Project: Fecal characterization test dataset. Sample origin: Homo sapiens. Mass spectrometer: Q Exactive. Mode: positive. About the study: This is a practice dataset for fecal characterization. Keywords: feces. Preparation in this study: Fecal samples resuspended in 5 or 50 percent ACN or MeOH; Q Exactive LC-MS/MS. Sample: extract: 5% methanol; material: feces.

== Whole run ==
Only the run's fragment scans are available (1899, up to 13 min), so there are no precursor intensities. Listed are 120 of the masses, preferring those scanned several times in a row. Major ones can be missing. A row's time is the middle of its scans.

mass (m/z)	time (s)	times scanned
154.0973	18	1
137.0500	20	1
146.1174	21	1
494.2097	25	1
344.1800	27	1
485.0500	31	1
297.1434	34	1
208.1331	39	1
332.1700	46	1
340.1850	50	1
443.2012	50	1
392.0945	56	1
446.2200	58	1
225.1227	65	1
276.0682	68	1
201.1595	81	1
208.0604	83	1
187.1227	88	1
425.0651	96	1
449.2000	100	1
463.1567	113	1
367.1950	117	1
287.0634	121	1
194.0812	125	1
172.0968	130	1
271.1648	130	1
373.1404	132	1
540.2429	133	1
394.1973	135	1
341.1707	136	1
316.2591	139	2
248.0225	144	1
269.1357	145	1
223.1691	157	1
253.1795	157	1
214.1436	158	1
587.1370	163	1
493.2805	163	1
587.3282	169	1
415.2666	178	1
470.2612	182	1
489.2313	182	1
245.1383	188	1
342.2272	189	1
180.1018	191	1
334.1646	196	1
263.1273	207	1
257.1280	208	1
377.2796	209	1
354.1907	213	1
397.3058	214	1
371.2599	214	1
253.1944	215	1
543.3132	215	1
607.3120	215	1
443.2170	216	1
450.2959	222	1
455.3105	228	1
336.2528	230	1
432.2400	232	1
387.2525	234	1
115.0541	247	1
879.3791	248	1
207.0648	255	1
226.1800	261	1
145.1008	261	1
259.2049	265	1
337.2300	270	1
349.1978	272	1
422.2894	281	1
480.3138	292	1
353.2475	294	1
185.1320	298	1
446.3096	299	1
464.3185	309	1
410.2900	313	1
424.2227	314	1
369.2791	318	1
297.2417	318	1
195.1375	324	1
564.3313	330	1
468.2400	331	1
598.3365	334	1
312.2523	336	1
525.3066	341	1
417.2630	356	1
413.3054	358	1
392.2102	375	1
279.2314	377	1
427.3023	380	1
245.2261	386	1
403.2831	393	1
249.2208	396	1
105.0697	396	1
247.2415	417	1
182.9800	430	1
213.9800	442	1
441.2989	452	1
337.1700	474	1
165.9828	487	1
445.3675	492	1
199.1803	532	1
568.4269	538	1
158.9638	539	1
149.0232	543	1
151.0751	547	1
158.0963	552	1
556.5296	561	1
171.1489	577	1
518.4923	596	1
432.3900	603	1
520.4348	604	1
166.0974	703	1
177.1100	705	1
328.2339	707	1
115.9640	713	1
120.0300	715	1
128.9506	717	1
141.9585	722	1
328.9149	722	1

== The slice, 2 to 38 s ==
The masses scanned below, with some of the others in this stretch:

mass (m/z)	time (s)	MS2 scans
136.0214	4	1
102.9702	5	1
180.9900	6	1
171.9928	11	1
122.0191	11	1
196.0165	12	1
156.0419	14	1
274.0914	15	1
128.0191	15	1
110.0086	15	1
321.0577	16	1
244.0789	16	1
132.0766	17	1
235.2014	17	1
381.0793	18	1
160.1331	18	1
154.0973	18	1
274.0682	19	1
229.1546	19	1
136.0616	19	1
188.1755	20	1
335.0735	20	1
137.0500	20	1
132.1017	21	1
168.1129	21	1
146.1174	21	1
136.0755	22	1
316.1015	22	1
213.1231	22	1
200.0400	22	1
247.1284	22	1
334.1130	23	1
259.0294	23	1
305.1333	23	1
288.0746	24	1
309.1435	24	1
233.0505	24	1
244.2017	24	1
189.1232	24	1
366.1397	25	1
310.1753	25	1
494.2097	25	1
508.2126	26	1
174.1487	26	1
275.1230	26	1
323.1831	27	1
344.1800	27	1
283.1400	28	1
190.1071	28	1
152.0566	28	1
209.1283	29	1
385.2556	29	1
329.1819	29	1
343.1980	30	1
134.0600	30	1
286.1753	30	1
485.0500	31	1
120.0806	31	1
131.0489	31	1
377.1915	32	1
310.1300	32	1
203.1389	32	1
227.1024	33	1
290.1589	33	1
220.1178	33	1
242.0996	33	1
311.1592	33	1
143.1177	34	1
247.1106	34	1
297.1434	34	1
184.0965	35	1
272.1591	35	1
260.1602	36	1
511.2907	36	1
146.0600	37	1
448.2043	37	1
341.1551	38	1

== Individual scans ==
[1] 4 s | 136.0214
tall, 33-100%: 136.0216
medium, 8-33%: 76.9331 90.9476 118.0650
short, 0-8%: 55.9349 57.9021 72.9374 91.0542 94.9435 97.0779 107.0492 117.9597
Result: Likely inorganic or metal-containing ion. This scan alone may not settle the call. Confidence 0.78.

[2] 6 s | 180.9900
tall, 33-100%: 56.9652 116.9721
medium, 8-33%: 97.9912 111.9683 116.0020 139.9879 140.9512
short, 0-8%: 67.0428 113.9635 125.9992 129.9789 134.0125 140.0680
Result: Likely inorganic or metal-containing ion. Confidence 0.80.

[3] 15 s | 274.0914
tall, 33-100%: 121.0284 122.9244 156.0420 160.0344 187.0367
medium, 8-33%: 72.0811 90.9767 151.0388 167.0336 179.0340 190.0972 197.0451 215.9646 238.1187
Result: Tentative composition C11H16NO7+. This scan alone may not settle the call.

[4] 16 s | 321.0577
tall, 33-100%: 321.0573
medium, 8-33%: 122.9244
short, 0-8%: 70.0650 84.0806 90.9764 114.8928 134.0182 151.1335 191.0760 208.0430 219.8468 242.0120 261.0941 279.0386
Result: Tentative composition C13H14NaO8+. This ion alone may not settle the call.

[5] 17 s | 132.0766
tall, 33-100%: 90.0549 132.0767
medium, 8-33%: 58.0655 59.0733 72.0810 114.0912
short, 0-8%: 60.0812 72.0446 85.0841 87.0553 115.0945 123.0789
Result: Likely formula C4H9N3O2 ([M+H]+, ion C4H10N3O2+). Confidence 0.92. Class: Carboxylic acids and derivatives. This scan alone may not settle the call.
Fragment ions:
- 132.0767: precursor
- 90.0549: C3H8NO2+ (loss of CH2N2)
- 72.0446: C3H6NO+ (loss of CH4N2O)
- 58.0655: C3H8N+ (loss of CH2N2O2)
Candidates for C4H9N3O2 [M+H]+, with the chance of each:
- 0.39 Creatine, CN(CC(=O)O)C(=N)N
- 0.08 2-carbamimidamidopropanoic acid, CC(NC(=N)N)C(=O)O
- 0.53 other

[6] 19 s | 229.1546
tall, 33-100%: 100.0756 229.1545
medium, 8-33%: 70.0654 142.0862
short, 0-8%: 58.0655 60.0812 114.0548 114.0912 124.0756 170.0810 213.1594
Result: [M]+ of C11H21N2O3; best candidate, uncertain: Tmap, CC(C(=O)N1CCCC1C(=O)[O-])[N+](C)(C)C. Confidence 0.67. Class: Carboxylic acids and derivatives.
Fragment ions:
- 229.1545: precursor
- 170.0810: C8H12NO3+ (loss of C3H9N)
- 142.0862: C7H12NO2+ (loss of C4H9NO)
- 124.0756: C7H10NO+
- 114.0912: C6H12NO+
- 114.0548: C5H8NO2+
- 100.0756: C5H10NO+
- 70.0654: C4H8N+
- 60.0812: C3H10N+
- 58.0655: C3H8N+
Candidates for C11H20N2O3 [M]+, with the chance of each:
- 0.67 Tmap, CC(C(=O)N1CCCC1C(=O)[O-])[N+](C)(C)C
- 0.33 other

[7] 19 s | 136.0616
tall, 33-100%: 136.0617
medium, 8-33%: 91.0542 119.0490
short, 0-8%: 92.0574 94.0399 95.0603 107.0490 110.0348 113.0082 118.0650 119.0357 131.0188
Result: Ion formula C5H6N5+; adduct and structure open.

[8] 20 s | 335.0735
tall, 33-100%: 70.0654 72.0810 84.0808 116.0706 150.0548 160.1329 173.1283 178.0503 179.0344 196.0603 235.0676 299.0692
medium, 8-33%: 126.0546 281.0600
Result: Low-mass fragments fit 126.0546 C6H8NO2+, 116.0706 C5H10NO2+, 84.0808 C5H10N+, 72.0810 C4H10N+, 70.0654 C4H8N+. Often a marker: 84.0808 (lysine or pipecolate immonium), 70.0654 (proline immonium); isomers are possible.

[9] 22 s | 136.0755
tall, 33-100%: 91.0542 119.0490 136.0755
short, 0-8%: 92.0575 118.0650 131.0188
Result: Ion formula C8H10NO+; adduct and structure open. Possibly formed in the source. Confidence 1.00.
Fragment ions:
- 136.0755: precursor
- 119.0490: C8H7O+ (loss of NH3)
- 91.0542: C7H7+ (loss of CH3NO)

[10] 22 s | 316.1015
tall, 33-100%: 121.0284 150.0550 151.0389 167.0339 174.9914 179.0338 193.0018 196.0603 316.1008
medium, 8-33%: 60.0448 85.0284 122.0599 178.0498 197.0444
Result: Level 3: related to the [M+H-2H2O]+ ion of N-acetylneuraminate, CC(=O)NC1C(O)CC(O)(C(=O)O)OC1C(O)C(O)CO, with +C2H2O (+42.0106 Da). (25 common, 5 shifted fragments) Ion formula C13H18NO8+. The scaffold is a hypothesis.
Fragment ions:
- 316.1008: precursor
- 197.0444: C9H9O5+
- 196.0603: C9H10NO4+
- 179.0338: C9H7O4+
- 178.0498: C9H8NO3+
- 167.0339: C8H7O4+
- 151.0389: C8H7O3+
- 150.0550: C8H8NO2+
- 122.0599: C7H8NO+
- 121.0284: C7H5O2+
- 85.0284: C4H5O2+
- 60.0448: C2H6NO+

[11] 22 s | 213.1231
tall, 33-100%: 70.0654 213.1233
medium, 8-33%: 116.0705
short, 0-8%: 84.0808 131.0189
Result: Ion formula C10H17N2O3+; adduct and structure open. Confidence 1.00. Class: Carboxylic acids and derivatives.
Fragment ions:
- 213.1233: precursor
- 116.0705: C5H10NO2+ (loss of C5H7NO)
- 84.0808: C5H10N+
- 70.0654: C4H8N+

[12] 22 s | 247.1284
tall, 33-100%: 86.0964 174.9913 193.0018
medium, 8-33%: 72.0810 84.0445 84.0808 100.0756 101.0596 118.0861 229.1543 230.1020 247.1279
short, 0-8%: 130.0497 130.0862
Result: Likely formula C10H18N2O5 ([M+H]+, ion C10H19N2O5+). Confidence 0.97. Class: Carboxylic acids and derivatives.
Fragment ions:
- 247.1279: precursor
- 230.1020: C10H16NO5+ (loss of NH3)
- 130.0862: C6H12NO2+
- 130.0497: C5H8NO3+
- 118.0861: C5H12NO2+
- 101.0596: C5H9O2+
- 100.0756: C5H10NO+
- 86.0964: C5H12N+
- 84.0808: C5H10N+
- 84.0445: C4H6NO+
- 72.0810: C4H10N+

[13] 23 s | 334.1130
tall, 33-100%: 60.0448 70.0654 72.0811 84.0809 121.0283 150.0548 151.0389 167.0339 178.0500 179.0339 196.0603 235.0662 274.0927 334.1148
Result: Ion formula C13H20NO9+; adduct and structure open. Confidence 0.95.
Fragment ions:
- 334.1148: precursor
- 274.0927: C11H16NO7+ (loss of C2H4O2)
- 196.0603: C9H10NO4+
- 179.0339: C9H7O4+
- 178.0500: C9H8NO3+
- 167.0339: C8H7O4+
- 151.0389: C8H7O3+
- 150.0548: C8H8NO2+
- 121.0283: C7H5O2+
- 84.0809: C5H10N+
- 72.0811: C4H10N+
- 70.0654: C4H8N+
- 60.0448: C2H6NO+

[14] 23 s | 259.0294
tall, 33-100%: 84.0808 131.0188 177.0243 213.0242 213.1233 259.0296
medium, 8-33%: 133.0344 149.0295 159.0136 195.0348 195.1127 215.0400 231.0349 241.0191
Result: Losses from the precursor: H2O to 241.0191, CO to 231.0349, CO2 to 215.0400, CH2O2 to 213.0242. Candidate ion formulas, none certain: C10H12ClN2O2S+, score 0.81. Top candidate: [M+H]+ of C10H11ClN2O2S. Assuming C10H12ClN2O2S+: assigned product ions: 241.0191 C10H10ClN2OS+, 231.0349 C9H12ClN2OS+, 215.0400 C9H12ClN2S+, 213.0242 C9H10ClN2S+, 177.0243 C6H10ClN2S+, 84.0808 C5H10N+.

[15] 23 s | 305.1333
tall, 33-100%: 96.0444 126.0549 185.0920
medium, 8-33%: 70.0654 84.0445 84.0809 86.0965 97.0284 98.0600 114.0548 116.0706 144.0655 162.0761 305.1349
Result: Ion formula C12H21N2O7+; adduct and structure open. Confidence 0.99.
Fragment ions:
- 305.1349: precursor
- 185.0920: C8H13N2O3+
- 162.0761: C6H12NO4+
- 144.0655: C6H10NO3+
- 126.0549: C6H8NO2+
- 116.0706: C5H10NO2+
- 114.0548: C5H8NO2+
- 98.0600: C5H8NO+
- 97.0284: C5H5O2+
- 96.0444: C5H6NO+
- 86.0965: C5H12N+
- 84.0809: C5H10N+
- 84.0445: C4H6NO+
- 70.0654: C4H8N+

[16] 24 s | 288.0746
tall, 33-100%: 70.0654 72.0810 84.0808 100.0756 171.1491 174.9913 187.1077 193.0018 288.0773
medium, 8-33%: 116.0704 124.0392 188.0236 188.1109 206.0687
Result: Low-mass fragments fit 124.0392 C6H6NO2+, 116.0704 C5H10NO2+, 100.0756 C5H10NO+, 84.0808 C5H10N+, 72.0810 C4H10N+, 70.0654 C4H8N+. Often a marker: 84.0808 (lysine or pipecolate immonium), 70.0654 (proline immonium); isomers are possible.

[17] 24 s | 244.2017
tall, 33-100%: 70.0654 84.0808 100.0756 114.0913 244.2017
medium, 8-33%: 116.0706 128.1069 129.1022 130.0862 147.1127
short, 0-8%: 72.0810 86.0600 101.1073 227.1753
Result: Ion formula C12H26N3O2+; adduct and structure open. Confidence 1.00. Class: Carboxylic acids and derivatives.
Fragment ions:
- 244.2017: precursor
- 227.1753: C12H23N2O2+ (loss of NH3)
- 147.1127: C6H15N2O2+ (loss of C6H11N)
- 130.0862: C6H12NO2+
- 129.1022: C6H13N2O+
- 128.1069: C7H14NO+
- 116.0706: C5H10NO2+
- 114.0913: C6H12NO+
- 101.1073: C5H13N2+
- 100.0756: C5H10NO+
- 86.0600: C4H8NO+
- 84.0808: C5H10N+
- 72.0810: C4H10N+
- 70.0654: C4H8N+

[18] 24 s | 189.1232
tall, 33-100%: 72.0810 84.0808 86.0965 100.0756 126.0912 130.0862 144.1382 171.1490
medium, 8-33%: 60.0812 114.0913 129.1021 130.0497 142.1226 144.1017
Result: Likely formula C8H16N2O3 ([M+H]+, ion C8H17N2O3+). Confidence 0.82.
Fragment ions:
- 144.1017: C7H14NO2+ (loss of CH3NO)
- 130.0862: C6H12NO2+ (loss of C2H5NO)
- 130.0497: C5H8NO3+ (loss of C3H9N)
- 129.1021: C6H13N2O+ (loss of C2H4O2)
- 126.0912: C7H12NO+ (loss of CH5NO2)
- 114.0913: C6H12NO+ (loss of C2H5NO2)
- 100.0756: C5H10NO+ (loss of C3H7NO2)
- 86.0965: C5H12N+
- 84.0808: C5H10N+
- 72.0810: C4H10N+
- 60.0812: C3H10N+
Candidates for C8H16N2O3 [M+H]+, with the chance of each:
- 0.06 N-alpha-acetyllysine, CC(=O)NC(CCCCN)C(=O)O
- 0.06 2-(5-aminopentanoylamino)propanoic acid, CC(NC(=O)CCCCN)C(=O)O
- 0.05 Ala-Val, CC(N)C(=O)NC(C(=O)O)C(C)C
- 0.03 2-(3-aminopropanoylamino)-3-methylbutanoic acid, CC(C)C(NC(=O)CCN)C(=O)O
- 0.80 other

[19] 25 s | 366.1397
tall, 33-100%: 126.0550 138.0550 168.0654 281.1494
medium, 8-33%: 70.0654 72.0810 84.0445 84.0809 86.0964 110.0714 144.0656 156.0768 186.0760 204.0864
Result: Ion formula C14H24NO10+; adduct and structure open. Confidence 1.00.
Fragment ions:
- 204.0864: C8H14NO5+
- 186.0760: C8H12NO4+
- 168.0654: C8H10NO3+
- 144.0656: C6H10NO3+
- 138.0550: C7H8NO2+
- 126.0550: C6H8NO2+
- 86.0964: C5H12N+
- 84.0809: C5H10N+
- 84.0445: C4H6NO+
- 72.0810: C4H10N+
- 70.0654: C4H8N+
Candidates for C14H25NO11 [M+H-H2O]+, with the chance of each:
- 0.20 Gal.beta.1-4GlcNAc, CC(=O)NC1C(O)OC(CO)C(OC2OC(CO)C(O)C(O)C2O)C1O
- 0.06 Glycan Lacto-N-biose, CC(=O)NC1C(O)OC(CO)C(O)C1OC1OC(CO)C(O)C(O)C1O
- 0.03 beta-Galf-(1->4)-GlcpNAc, CC(=O)NC1C(O)OC(CO)C(OC2OC(C(O)CO)C(O)C2O)C1O
- 0.71 other

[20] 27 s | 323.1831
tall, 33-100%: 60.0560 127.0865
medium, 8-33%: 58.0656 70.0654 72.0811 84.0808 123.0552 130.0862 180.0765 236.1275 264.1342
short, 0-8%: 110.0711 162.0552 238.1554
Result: Tentative composition C14H23N6O3+. Confidence 0.58.
Fragment ions:
- 264.1342: C13H18N3O3+ (loss of CH5N3)
- 238.1554: C12H20N3O2+ (loss of C2H3N3O)
- 180.0765: C8H10N3O2+
- 162.0552: C9H8NO2+
- 130.0862: C6H12NO2+
- 127.0865: C6H11N2O+
- 123.0552: C6H7N2O+
- 110.0711: C5H8N3+
- 84.0808: C5H10N+
- 72.0811: C4H10N+
- 70.0654: C4H8N+
- 58.0656: C3H8N+

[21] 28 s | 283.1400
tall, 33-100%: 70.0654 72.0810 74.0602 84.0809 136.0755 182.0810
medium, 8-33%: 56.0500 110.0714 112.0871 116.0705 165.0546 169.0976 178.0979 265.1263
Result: Candidate ion formulas, none certain: C12H19N4O4+, score 0.81. Top candidate: [M+H]+ of C12H18N4O4. Assuming C12H19N4O4+: peaks explained: 182.0810 C9H12NO3+, 178.0979 C9H12N3O+, 169.0976 C8H13N2O2+, 165.0546 C9H9O3+, 136.0755 C8H10NO+, 116.0705 C5H10NO2+, 112.0871 C5H10N3+, 110.0714 C5H8N3+, 84.0809 C5H10N+, 74.0602 C3H8NO+, 72.0810 C4H10N+, 70.0654 C4H8N+, 56.0500 C3H6N+.

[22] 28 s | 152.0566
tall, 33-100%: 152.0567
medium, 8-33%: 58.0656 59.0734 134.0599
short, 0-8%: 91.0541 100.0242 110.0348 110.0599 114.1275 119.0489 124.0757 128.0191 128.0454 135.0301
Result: Ion formula C5H6N5O+; adduct and structure open.

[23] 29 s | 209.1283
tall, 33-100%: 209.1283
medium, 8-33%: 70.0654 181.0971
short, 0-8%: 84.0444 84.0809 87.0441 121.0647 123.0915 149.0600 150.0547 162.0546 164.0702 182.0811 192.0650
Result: Tentative composition C11H17N2O2+. Confidence 0.80.
Fragment ions:
- 209.1283: precursor
- 181.0971: C9H13N2O2+ (loss of C2H4)
- 164.0702: C9H10NO2+ (loss of C2H7N)
- 150.0547: C8H8NO2+ (loss of C3H9N)
- 149.0600: C9H9O2+ (loss of C2H8N2)
- 123.0915: C7H11N2+ (loss of C4H6O2)
- 121.0647: C8H9O+ (loss of C3H8N2O)
- 87.0441: C4H7O2+
- 84.0809: C5H10N+
- 84.0444: C4H6NO+
- 70.0654: C4H8N+

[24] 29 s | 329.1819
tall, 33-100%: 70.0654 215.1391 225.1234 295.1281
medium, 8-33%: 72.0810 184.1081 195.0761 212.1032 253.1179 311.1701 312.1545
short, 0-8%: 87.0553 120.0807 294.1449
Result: Tentatively Asn-Pro-Val, CC(C)C(NC(=O)C1CCCN1C(=O)C(N)CC(N)=O)C(=O)O or a related isomer (C14H24N4O5, [M+H]+). Confidence 0.70.
Fragment ions:
- 312.1545: C14H22N3O5+ (loss of NH3)
- 311.1701: C14H23N4O4+ (loss of H2O)
- 294.1449: C14H20N3O4+ (loss of H2O + NH3)
- 253.1179: C12H17N2O4+ (loss of C2H8N2O)
- 225.1234: C11H17N2O3+
- 215.1391: C10H19N2O3+
- 212.1032: C9H14N3O3+
- 195.0761: C9H11N2O3+
- 184.1081: C8H14N3O2+
- 120.0807: C8H10N+
- 87.0553: C3H7N2O+
- 72.0810: C4H10N+
- 70.0654: C4H8N+

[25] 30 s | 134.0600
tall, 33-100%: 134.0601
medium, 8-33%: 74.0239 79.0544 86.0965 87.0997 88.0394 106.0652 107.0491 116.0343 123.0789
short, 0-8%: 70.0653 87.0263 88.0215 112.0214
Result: Likely formula C8H7NO ([M+H]+, ion C8H8NO+).

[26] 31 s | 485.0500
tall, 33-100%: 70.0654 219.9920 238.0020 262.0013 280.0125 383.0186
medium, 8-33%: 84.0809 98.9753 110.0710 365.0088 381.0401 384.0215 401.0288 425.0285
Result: Losses from the precursor: C2H4O2 to 425.0285. Low-mass fragments fit 110.0710 C5H8N3+, 84.0809 C5H10N+, 70.0654 C4H8N+. Often a marker: 70.0654 (proline immonium); isomers are possible.

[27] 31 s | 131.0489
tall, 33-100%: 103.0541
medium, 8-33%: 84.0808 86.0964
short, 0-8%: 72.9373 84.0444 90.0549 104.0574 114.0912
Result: Losses from the precursor: CO to 103.0541. Low-mass fragments fit 103.0541 C8H7+, 84.0808 C5H10N+.

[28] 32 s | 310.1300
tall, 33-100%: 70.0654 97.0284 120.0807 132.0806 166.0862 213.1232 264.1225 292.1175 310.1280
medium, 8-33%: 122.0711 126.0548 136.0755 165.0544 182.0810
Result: Tentative composition C15H20NO6+. Confidence 0.80.
Fragment ions:
- 310.1280: precursor
- 292.1175: C15H18NO5+ (loss of H2O)
- 264.1225: C14H18NO4+ (loss of CH2O2)
- 182.0810: C9H12NO3+
- 166.0862: C9H12NO2+
- 165.0544: C9H9O3+
- 136.0755: C8H10NO+
- 132.0806: C9H10N+
- 126.0548: C6H8NO2+
- 120.0807: C8H10N+
- 97.0284: C5H5O2+
- 70.0654: C4H8N+

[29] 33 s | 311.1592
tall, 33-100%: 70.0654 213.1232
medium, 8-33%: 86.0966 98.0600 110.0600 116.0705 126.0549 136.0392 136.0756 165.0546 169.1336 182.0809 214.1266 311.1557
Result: Tentative composition C15H23N2O5+. Confidence 0.61.
Fragment ions:
- 213.1232: C10H17N2O3+ (loss of C5H6O2)
- 182.0809: C9H12NO3+
- 169.1336: C9H17N2O+
- 165.0546: C9H9O3+
- 136.0756: C8H10NO+
- 136.0392: C7H6NO2+
- 126.0549: C6H8NO2+
- 116.0705: C5H10NO2+
- 110.0600: C6H8NO+
- 98.0600: C5H8NO+
- 86.0966: C5H12N+
- 70.0654: C4H8N+

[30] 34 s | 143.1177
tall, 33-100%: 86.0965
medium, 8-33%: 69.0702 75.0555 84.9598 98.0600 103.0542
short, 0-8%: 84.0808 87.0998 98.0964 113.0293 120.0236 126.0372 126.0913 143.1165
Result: Likely formula C7H14N2O ([M+H]+, ion C7H15N2O+). Confidence 0.90. Class: Carboxylic acids and derivatives.
Fragment ions:
- 143.1165: precursor
- 126.0913: C7H12NO+ (loss of NH3)
- 98.0600: C5H8NO+ (loss of C2H7N)
- 86.0965: C5H12N+ (loss of C2H3NO)
- 75.0555: C2H7N2O+ (loss of C5H8)
- 69.0702: C5H9+ (loss of C2H6N2O)

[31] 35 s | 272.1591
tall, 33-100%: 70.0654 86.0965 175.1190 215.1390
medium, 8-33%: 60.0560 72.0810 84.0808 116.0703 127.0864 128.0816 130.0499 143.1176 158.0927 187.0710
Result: Tentative composition C12H22N3O4+. Confidence 0.74.
Fragment ions:
- 215.1390: C10H19N2O3+ (loss of C2H3NO)
- 187.0710: C7H11N2O4+ (loss of C5H11N)
- 158.0927: C6H12N3O2+
- 143.1176: C7H15N2O+
- 130.0499: C5H8NO3+
- 128.0816: C5H10N3O+
- 127.0864: C6H11N2O+
- 116.0703: C5H10NO2+
- 86.0965: C5H12N+
- 84.0808: C5H10N+
- 72.0810: C4H10N+
- 70.0654: C4H8N+

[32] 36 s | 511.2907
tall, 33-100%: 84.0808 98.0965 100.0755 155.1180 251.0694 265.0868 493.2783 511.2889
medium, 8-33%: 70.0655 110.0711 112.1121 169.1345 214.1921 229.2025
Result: Likely formula C28H38N4O5 ([M+H]+, ion C28H39N4O5+). Confidence 0.91.
Fragment ions:
- 511.2889: precursor
- 265.0868: C17H13O3+
- 251.0694: C16H11O3+
- 229.2025: C11H25N4O+
- 214.1921: C11H24N3O+
- 155.1180: C8H15N2O+
- 112.1121: C7H14N+
- 110.0711: C5H8N3+
- 100.0755: C5H10NO+
- 98.0965: C6H12N+
- 84.0808: C5H10N+
- 70.0655: C4H8N+

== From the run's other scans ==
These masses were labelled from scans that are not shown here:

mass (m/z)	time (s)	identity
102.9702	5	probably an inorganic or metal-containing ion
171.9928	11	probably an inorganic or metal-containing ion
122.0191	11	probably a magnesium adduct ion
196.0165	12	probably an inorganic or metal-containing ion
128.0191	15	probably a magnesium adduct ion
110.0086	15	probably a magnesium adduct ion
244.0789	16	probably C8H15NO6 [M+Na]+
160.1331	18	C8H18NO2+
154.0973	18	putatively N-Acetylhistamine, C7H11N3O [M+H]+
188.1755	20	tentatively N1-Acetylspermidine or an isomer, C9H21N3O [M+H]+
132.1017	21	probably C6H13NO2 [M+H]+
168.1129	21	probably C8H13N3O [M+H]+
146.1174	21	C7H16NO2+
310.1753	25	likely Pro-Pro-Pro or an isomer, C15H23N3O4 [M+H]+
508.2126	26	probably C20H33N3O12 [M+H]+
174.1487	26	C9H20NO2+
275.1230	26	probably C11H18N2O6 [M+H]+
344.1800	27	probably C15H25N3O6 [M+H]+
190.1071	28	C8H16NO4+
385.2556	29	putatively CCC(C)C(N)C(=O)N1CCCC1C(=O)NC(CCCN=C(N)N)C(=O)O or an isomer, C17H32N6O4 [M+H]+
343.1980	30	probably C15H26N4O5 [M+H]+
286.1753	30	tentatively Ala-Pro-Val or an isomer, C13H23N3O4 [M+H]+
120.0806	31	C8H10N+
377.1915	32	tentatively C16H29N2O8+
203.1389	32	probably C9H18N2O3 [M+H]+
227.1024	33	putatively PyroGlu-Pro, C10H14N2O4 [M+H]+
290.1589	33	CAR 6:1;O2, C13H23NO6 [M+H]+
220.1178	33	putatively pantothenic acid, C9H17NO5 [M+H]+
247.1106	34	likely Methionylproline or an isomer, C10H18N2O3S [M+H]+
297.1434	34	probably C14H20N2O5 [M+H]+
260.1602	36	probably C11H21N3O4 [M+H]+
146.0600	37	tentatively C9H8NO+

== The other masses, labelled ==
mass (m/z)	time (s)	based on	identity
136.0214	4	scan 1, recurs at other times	probably an inorganic or metal-containing ion (perhaps background, or a peak's tail)
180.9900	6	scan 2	probably an inorganic or metal-containing ion
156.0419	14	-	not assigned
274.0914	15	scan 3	tentatively C11H16NO7+
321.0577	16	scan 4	tentatively C13H14NaO8+
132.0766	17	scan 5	probably C4H9N3O2 [M+H]+
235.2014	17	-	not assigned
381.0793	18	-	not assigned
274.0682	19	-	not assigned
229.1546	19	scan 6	tentatively Tmap, C11H21N2O3 [M]+
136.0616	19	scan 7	probably C5H6N5+
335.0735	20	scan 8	not assigned
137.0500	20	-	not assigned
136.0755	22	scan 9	C8H10NO+
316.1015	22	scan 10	C13H18NO8+
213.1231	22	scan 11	C10H17N2O3+
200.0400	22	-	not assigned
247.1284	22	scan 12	probably C10H18N2O5 [M+H]+
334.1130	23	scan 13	C13H20NO9+
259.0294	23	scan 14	not assigned
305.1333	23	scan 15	C12H21N2O7+
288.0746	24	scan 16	not assigned
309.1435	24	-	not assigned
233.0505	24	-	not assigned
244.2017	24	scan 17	C12H26N3O2+
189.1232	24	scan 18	probably C8H16N2O3 [M+H]+
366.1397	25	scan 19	C14H24NO10+
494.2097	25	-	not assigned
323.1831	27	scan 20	tentatively C14H23N6O3+
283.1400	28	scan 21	not assigned
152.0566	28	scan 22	probably C5H6N5O+
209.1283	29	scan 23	tentatively C11H17N2O2+
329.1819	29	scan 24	tentatively Asn-Pro-Val or an isomer, C14H24N4O5 [M+H]+
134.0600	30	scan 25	probably C8H7NO [M+H]+
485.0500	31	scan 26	not assigned
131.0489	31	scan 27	not assigned
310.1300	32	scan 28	tentatively C15H20NO6+
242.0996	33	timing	probably [M+Na]+ of the molecule that gives 220.1178 (putatively pantothenic acid)
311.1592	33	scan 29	tentatively C15H23N2O5+
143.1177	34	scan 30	probably C7H14N2O [M+H]+
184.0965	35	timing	probably [M+H-2H2O]+ of the molecule that gives 220.1178 (putatively pantothenic acid)
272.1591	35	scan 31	tentatively C12H22N3O4+
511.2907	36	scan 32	probably C28H38N4O5 [M+H]+
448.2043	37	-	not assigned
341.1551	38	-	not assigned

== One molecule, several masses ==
- At 33 s, 3 masses probably come from one molecule, putatively pantothenic acid (C9H17NO5): 220.1178 [M+H]+, 242.0996 [M+Na]+ and 184.0965 [M+H-2H2O]+.